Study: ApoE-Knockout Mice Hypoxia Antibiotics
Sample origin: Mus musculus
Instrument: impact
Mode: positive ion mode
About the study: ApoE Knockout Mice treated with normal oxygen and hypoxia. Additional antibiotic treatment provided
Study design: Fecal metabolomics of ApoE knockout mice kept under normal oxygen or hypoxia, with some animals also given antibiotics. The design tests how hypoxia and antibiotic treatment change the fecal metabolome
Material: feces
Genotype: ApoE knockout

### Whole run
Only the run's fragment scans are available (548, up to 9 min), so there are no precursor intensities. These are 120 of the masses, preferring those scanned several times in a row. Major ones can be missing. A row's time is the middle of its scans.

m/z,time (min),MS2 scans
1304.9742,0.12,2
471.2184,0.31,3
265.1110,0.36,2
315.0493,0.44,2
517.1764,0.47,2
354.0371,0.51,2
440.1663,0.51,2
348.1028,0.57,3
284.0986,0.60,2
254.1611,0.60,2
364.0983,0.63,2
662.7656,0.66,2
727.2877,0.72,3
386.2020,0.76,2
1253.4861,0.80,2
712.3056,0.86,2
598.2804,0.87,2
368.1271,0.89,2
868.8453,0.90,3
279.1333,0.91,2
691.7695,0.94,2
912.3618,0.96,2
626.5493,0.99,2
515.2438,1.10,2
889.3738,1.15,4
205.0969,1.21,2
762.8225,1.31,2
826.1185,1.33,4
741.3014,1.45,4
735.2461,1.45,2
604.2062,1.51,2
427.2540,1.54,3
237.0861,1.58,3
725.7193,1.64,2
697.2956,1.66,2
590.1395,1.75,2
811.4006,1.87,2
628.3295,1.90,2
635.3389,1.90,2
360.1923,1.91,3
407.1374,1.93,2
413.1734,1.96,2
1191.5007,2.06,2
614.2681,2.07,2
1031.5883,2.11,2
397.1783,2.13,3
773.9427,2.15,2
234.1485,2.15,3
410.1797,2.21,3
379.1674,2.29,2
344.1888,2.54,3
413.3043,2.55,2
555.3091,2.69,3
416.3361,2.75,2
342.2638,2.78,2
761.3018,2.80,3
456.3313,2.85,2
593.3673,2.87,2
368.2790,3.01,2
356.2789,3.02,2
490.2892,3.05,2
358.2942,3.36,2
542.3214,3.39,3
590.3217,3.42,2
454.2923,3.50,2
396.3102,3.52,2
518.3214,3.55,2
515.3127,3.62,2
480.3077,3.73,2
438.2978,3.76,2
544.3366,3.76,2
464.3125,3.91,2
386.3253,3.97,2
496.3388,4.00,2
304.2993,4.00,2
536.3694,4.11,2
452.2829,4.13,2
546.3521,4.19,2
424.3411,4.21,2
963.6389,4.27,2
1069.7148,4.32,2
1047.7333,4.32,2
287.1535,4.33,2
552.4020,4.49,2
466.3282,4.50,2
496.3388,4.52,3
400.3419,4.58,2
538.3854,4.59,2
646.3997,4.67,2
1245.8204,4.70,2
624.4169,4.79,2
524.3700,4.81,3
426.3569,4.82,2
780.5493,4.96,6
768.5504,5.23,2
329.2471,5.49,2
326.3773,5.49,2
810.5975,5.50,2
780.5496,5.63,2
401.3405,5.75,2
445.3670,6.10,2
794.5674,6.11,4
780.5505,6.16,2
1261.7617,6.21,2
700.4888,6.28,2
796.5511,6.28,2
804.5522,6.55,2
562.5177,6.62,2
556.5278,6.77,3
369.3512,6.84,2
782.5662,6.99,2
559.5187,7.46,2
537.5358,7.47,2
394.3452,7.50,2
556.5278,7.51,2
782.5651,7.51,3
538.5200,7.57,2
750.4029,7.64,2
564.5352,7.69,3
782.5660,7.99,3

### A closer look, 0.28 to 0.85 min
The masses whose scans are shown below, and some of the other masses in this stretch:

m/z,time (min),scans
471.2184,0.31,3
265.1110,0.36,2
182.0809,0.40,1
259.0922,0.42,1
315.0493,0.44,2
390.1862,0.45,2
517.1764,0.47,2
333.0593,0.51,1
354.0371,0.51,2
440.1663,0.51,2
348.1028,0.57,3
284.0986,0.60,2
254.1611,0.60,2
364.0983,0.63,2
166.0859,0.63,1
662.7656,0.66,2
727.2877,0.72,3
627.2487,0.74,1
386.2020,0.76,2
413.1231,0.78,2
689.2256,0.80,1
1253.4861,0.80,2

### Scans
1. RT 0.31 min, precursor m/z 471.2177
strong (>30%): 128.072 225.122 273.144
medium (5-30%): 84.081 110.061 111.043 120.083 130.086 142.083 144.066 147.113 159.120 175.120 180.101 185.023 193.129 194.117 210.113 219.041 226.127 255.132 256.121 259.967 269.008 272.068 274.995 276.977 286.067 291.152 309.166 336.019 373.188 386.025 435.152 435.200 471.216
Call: The ion is C18H35N2O12+.
Annotated peaks:
84.081 = C5H10N+
130.086 = C6H12NO2+
147.113 = C6H15N2O2+
180.101 = C10H14NO2+
194.117 = C11H16NO2+
210.113 = C11H16NO3+
225.122 = C11H17N2O3+
255.132 = C12H19N2O4+
273.144 = C12H21N2O5+
309.166 = C12H25N2O7+
471.216 = C18H35N2O12+ (precursor)

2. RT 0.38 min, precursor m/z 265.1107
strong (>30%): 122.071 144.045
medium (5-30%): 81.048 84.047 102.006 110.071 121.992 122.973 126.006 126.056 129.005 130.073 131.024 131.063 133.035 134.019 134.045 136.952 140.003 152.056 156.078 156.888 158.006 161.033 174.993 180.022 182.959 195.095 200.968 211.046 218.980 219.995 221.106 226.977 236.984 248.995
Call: Tentative composition C12H17N4OS+.

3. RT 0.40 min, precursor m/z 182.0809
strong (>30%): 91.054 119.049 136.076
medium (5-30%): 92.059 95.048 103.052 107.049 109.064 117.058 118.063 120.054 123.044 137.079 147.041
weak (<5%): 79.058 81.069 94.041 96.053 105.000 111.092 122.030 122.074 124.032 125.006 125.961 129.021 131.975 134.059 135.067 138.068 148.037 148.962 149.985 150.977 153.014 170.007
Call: [M+H]+ of C9H11NO3; best candidate, uncertain: Tyrosine, NC(Cc1ccc(O)cc1)C(=O)O. Likely class: Carboxylic acids and derivatives.
Annotated peaks:
91.054 = C7H7+ (loss of C2H5NO3)
107.049 = C7H7O+ (loss of C2H5NO2)
109.064 = C7H9O+ (loss of C2H3NO2)
119.049 = C8H7O+ (loss of CH5NO2)
123.044 = C7H7O2+ (loss of C2H5NO)
136.076 = C8H10NO+ (loss of CH2O2)
Chance of each structure for C9H11NO3 [M+H]+:
Tyrosine, NC(Cc1ccc(O)cc1)C(=O)O (60%)
none of these (40%)

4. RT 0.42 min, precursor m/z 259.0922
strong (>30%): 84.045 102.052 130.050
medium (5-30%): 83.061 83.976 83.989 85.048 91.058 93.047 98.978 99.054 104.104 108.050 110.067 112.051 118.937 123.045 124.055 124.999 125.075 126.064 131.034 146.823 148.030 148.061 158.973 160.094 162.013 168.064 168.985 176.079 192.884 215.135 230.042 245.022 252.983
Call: Tentative composition C10H15N2O6+.

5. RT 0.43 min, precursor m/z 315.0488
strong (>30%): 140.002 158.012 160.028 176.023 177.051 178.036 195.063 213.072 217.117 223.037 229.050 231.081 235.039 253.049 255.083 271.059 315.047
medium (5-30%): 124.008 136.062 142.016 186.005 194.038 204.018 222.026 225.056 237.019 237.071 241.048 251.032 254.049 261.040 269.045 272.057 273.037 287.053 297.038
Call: Tentative composition C16H11O7+. A better scan would help confirm this. Much of the strong signal is not assigned to this ion.

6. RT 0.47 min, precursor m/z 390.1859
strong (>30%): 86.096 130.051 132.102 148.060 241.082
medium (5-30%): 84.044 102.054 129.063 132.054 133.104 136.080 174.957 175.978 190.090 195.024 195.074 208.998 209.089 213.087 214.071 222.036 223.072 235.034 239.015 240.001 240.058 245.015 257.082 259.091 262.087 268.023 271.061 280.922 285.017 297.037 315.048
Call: Ion C16H28N3O8+, likely [M+H]+ of C16H27N3O8; structure open. Likely class: Polypeptides.
Annotated peaks:
84.044 = C4H6NO+
86.096 = C5H12N+
102.054 = C4H8NO2+
132.102 = C6H14NO2+
148.060 = C5H10NO4+
195.024 = C4H7N2O7+
213.087 = C9H13N2O4+
214.071 = C9H12NO5+
222.036 = C5H8N3O7+
241.082 = C10H13N2O5+
245.015 = C8H7NO8+•
259.091 = C10H15N2O6+
Chance of each structure for C16H27N3O8 [M+H]+:
Glu-Glu-Ile, CCC(C)C(NC(=O)C(CCC(=O)O)NC(=O)C(N)CCC(=O)O)C(=O)O (13%)
Glu-Glu-Leu, CC(C)CC(NC(=O)C(CCC(=O)O)NC(=O)C(N)CCC(=O)O)C(=O)O (9%)
none of these (78%)

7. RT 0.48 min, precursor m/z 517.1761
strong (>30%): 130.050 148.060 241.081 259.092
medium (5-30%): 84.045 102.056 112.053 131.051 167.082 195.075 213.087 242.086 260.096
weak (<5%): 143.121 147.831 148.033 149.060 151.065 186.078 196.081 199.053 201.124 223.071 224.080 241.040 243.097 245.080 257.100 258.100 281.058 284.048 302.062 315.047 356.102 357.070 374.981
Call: The ion is C20H29N4O12+. Likely class: Carboxylic acids and derivatives.
Annotated peaks:
84.045 = C4H6NO+
102.056 = C4H8NO2+
130.050 = C5H8NO3+
148.060 = C5H10NO4+
149.060 = C9H9O2+
201.124 = C9H17N2O3+
213.087 = C9H13N2O4+
241.081 = C10H13N2O5+
243.097 = C10H15N2O5+
245.080 = C14H13O4+
259.092 = C10H15N2O6+

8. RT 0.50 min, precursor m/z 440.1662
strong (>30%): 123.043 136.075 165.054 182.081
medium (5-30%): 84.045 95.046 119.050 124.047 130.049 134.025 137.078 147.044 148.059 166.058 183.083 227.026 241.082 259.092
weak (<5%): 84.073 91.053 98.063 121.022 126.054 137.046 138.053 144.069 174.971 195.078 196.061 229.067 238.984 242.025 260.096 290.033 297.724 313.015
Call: Ion C19H26N3O9+, likely [M+H]+ of C19H25N3O9; structure open. Likely class: Carboxylic acids and derivatives.
Annotated peaks:
84.045 = C4H6NO+
91.053 = C7H7+
123.043 = C7H7O2+
130.049 = C5H8NO3+
136.075 = C8H10NO+
147.044 = C9H7O2+
165.054 = C9H9O3+
182.081 = C9H12NO3+
241.082 = C10H13N2O5+
259.092 = C10H15N2O6+
Chance of each structure for C19H25N3O9 [M+H]+:
Glu-Glu-Tyr, NC(CCC(=O)O)C(=O)NC(CCC(=O)O)C(=O)NC(Cc1ccc(O)cc1)C(=O)O (43%)
none of these (57%)

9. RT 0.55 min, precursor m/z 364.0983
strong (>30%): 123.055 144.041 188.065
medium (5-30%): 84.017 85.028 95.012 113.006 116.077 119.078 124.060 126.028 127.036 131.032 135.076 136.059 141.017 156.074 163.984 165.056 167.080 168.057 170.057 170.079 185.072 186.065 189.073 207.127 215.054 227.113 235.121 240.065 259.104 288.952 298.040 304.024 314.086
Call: Tentative composition C12H18N3O10+.

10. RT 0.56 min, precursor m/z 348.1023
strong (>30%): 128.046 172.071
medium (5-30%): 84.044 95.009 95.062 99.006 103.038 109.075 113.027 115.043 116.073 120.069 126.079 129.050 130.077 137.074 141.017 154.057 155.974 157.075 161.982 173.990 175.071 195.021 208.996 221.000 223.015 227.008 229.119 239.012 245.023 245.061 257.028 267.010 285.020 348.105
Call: Ion C12H18N3O9+, likely [M+H]+ of C12H17N3O9; structure open.
Annotated peaks:
84.044 = C4H6NO+
103.038 = C4H7O3+
109.075 = C6H9N2+
128.046 = C4H6N3O2+
141.017 = C4H3N3O3+•
157.075 = C10H9N2+
172.071 = C6H10N3O3+
175.071 = C6H11N2O4+
229.119 = C10H17N2O4+
245.061 = C5H13N2O9+
257.028 = C10H9O8+ (loss of C2H9N3O)
348.105 = C12H18N3O9+ (precursor)
Chance of each structure for C12H17N3O9 [M+H]+:
Cc1ncc([N+](=O)[O-])n1CCOC1OC(C(=O)O)C(O)C(O)C1O (40%)
Cc1nc([N+](=O)[O-])cn1CCOC1OC(C(=O)O)C(O)C(O)C1O (in silico) (5%)
none of these (55%)

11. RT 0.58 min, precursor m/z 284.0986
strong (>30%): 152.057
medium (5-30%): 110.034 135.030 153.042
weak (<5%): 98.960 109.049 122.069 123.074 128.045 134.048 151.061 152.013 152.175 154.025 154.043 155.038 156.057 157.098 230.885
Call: Ion C10H14N5O5+, likely [M+H]+ of C10H13N5O5; structure open. Likely class: Purine nucleosides.
Annotated peaks:
110.034 = C4H4N3O+
128.045 = C4H6N3O2+
135.030 = C5H3N4O+
152.057 = C5H6N5O+
153.042 = C7H7NO3+•
Chance of each structure for C10H13N5O5 [M+H]+:
Guanosine, Nc1nc2c(ncn2C2OC(CO)C(O)C2O)c(=O)[nH]1 (43%)
none of these (57%)

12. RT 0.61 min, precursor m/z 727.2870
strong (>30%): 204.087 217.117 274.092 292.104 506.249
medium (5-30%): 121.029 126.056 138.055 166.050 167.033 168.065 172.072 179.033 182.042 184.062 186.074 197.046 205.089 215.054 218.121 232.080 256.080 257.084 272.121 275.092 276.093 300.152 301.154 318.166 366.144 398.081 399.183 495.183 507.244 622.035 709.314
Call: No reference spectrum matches. No formula scored well. Fragments with one fitting formula: 138.055 C7H8NO2+.

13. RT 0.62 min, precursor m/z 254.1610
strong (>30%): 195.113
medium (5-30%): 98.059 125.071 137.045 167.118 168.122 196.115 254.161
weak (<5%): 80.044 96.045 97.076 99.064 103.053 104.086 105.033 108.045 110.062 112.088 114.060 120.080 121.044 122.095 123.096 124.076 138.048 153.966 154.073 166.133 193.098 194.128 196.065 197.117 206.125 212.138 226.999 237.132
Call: Tentatively Verpacamide A, NC(N)=NCCCC1NC(=O)C2CCCN2C1=O or a related isomer (C11H19N5O2, [M+H]+). Likely class: Carboxylic acids and derivatives.
Annotated peaks:
122.095 = C8H12N+
125.071 = C6H9N2O+
137.045 = C5H5N4O+
154.073 = C5H8N5O+
167.118 = C9H15N2O+ (loss of C2H5N3O)
195.113 = C10H15N2O2+ (loss of CH5N3)
254.161 = C11H20N5O2+ (precursor)

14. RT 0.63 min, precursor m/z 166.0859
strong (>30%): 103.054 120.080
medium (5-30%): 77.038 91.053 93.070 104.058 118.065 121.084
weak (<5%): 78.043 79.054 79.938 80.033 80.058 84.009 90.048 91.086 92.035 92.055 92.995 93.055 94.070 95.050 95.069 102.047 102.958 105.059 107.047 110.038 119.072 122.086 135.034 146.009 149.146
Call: Formula C9H11NO2, ion [M+H]+. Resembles Phenylalanine (NC(Cc1ccccc1)C(=O)O) but not peak for peak; possibly an isomer. Compound class: Organic acids and derivatives / Carboxylic acids and derivatives.
Annotated peaks:
79.054 = C6H7+ (loss of C3H5NO2)
91.053 = C7H7+ (loss of C2H5NO2)
93.070 = C7H9+ (loss of C2H3NO2)
103.054 = C8H7+ (loss of CH5NO2)
120.080 = C8H10N+ (loss of CH2O2)

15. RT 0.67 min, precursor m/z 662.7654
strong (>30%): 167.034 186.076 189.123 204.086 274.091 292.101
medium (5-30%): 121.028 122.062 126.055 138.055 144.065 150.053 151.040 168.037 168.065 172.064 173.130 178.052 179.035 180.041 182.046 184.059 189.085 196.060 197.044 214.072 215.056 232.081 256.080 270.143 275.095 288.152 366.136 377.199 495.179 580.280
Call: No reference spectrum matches. No formula scored well. Fragments with one fitting formula: 168.065 C8H10NO3+, 144.065 C6H10NO3+, 138.055 C7H8NO2+, 126.055 C6H8NO2+.

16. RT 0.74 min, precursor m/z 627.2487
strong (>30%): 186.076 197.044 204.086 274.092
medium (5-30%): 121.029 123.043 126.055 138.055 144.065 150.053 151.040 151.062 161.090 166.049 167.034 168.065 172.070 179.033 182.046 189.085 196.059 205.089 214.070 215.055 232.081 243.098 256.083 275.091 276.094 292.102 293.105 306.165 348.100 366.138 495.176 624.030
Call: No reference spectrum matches. No formula scored well. Fragments with one fitting formula: 144.065 C6H10NO3+, 138.055 C7H8NO2+, 126.055 C6H8NO2+.

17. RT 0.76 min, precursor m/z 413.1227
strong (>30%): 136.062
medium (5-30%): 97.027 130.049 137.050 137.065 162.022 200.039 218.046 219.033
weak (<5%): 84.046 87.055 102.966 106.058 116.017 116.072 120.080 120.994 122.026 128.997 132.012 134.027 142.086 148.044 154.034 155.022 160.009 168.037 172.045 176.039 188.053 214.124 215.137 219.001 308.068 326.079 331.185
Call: Ion C15H21N6O6S+, likely [M+H]+ of C15H20N6O6S; structure open. Likely class: 5'-deoxyribonucleosides.
Annotated peaks:
97.027 = C5H5O2+
130.049 = C5H8NO3+
134.027 = C4H8NO2S+
136.062 = C5H6N5+
154.034 = C3H8NO6+
162.022 = C5H8NO3S+
219.033 = C9H7N4OS+
326.079 = C13H16N3O5S+ (loss of C2H5N3O)
Chance of each structure for C15H20N6O6S [M+H]+:
CC(=O)NC(CSCC1OC(n2cnc3c(N)ncnc32)C(O)C1O)C(=O)O (in silico) (22%)
none of these (78%)

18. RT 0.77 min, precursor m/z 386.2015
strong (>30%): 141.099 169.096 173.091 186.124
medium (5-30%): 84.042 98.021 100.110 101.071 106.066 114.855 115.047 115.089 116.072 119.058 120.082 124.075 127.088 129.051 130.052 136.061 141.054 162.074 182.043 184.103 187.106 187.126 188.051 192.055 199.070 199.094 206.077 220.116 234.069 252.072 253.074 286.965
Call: Ion C16H28N5O6+, likely [M+H]+ of C16H27N5O6; structure open. A better scan would help confirm this.
Annotated peaks:
101.071 = C4H9N2O+
124.075 = C7H10NO+
136.061 = C5H6N5+
141.054 = C7H9O3+
169.096 = C8H13N2O2+
173.091 = C7H13N2O3+
199.070 = C8H11N2O4+
206.077 = C6H12N3O5+
Chance of each structure for C16H27N5O6 [M+H]+:
CC(C)C(NC(=O)C(N)CC(N)=O)C(=O)N1CCCC1C(=O)NCC(=O)O (in silico) (17%)
none of these (83%)

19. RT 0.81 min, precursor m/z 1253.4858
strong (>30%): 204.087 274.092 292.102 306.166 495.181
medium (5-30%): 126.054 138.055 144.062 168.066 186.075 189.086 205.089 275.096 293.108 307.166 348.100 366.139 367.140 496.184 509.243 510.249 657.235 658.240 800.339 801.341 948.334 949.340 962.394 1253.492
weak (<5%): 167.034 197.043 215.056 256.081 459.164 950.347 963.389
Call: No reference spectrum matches. No formula scored well. Fragments with one fitting formula: 168.066 C8H10NO3+, 138.055 C7H8NO2+, 126.054 C6H8NO2+.

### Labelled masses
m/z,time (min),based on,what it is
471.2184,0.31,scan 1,C18H35N2O12+
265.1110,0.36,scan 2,tentatively C12H17N4OS+
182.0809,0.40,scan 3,"tentatively Tyrosine, C9H11NO3 [M+H]+"
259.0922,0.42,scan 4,tentatively C10H15N2O6+
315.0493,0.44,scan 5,tentatively C16H11O7+ (the spectrum may be mixed)
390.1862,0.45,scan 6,probably C16H27N3O8 [M+H]+
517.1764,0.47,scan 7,C20H29N4O12+
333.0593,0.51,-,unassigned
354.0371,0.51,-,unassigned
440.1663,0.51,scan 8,probably C19H25N3O9 [M+H]+
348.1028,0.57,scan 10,probably C12H17N3O9 [M+H]+
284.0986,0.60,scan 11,probably C10H13N5O5 [M+H]+
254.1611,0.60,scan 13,"tentatively Verpacamide A or an isomer, C11H19N5O2 [M+H]+"
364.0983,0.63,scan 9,tentatively C12H18N3O10+
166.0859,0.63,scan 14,"tentatively Phenylalanine or an isomer, C9H11NO2 [M+H]+"
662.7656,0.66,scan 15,unassigned
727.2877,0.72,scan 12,unassigned
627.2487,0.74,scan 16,unassigned
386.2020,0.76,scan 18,probably C16H27N5O6 [M+H]+
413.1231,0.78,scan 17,probably C15H20N6O6S [M+H]+
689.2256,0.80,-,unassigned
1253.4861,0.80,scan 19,unassigned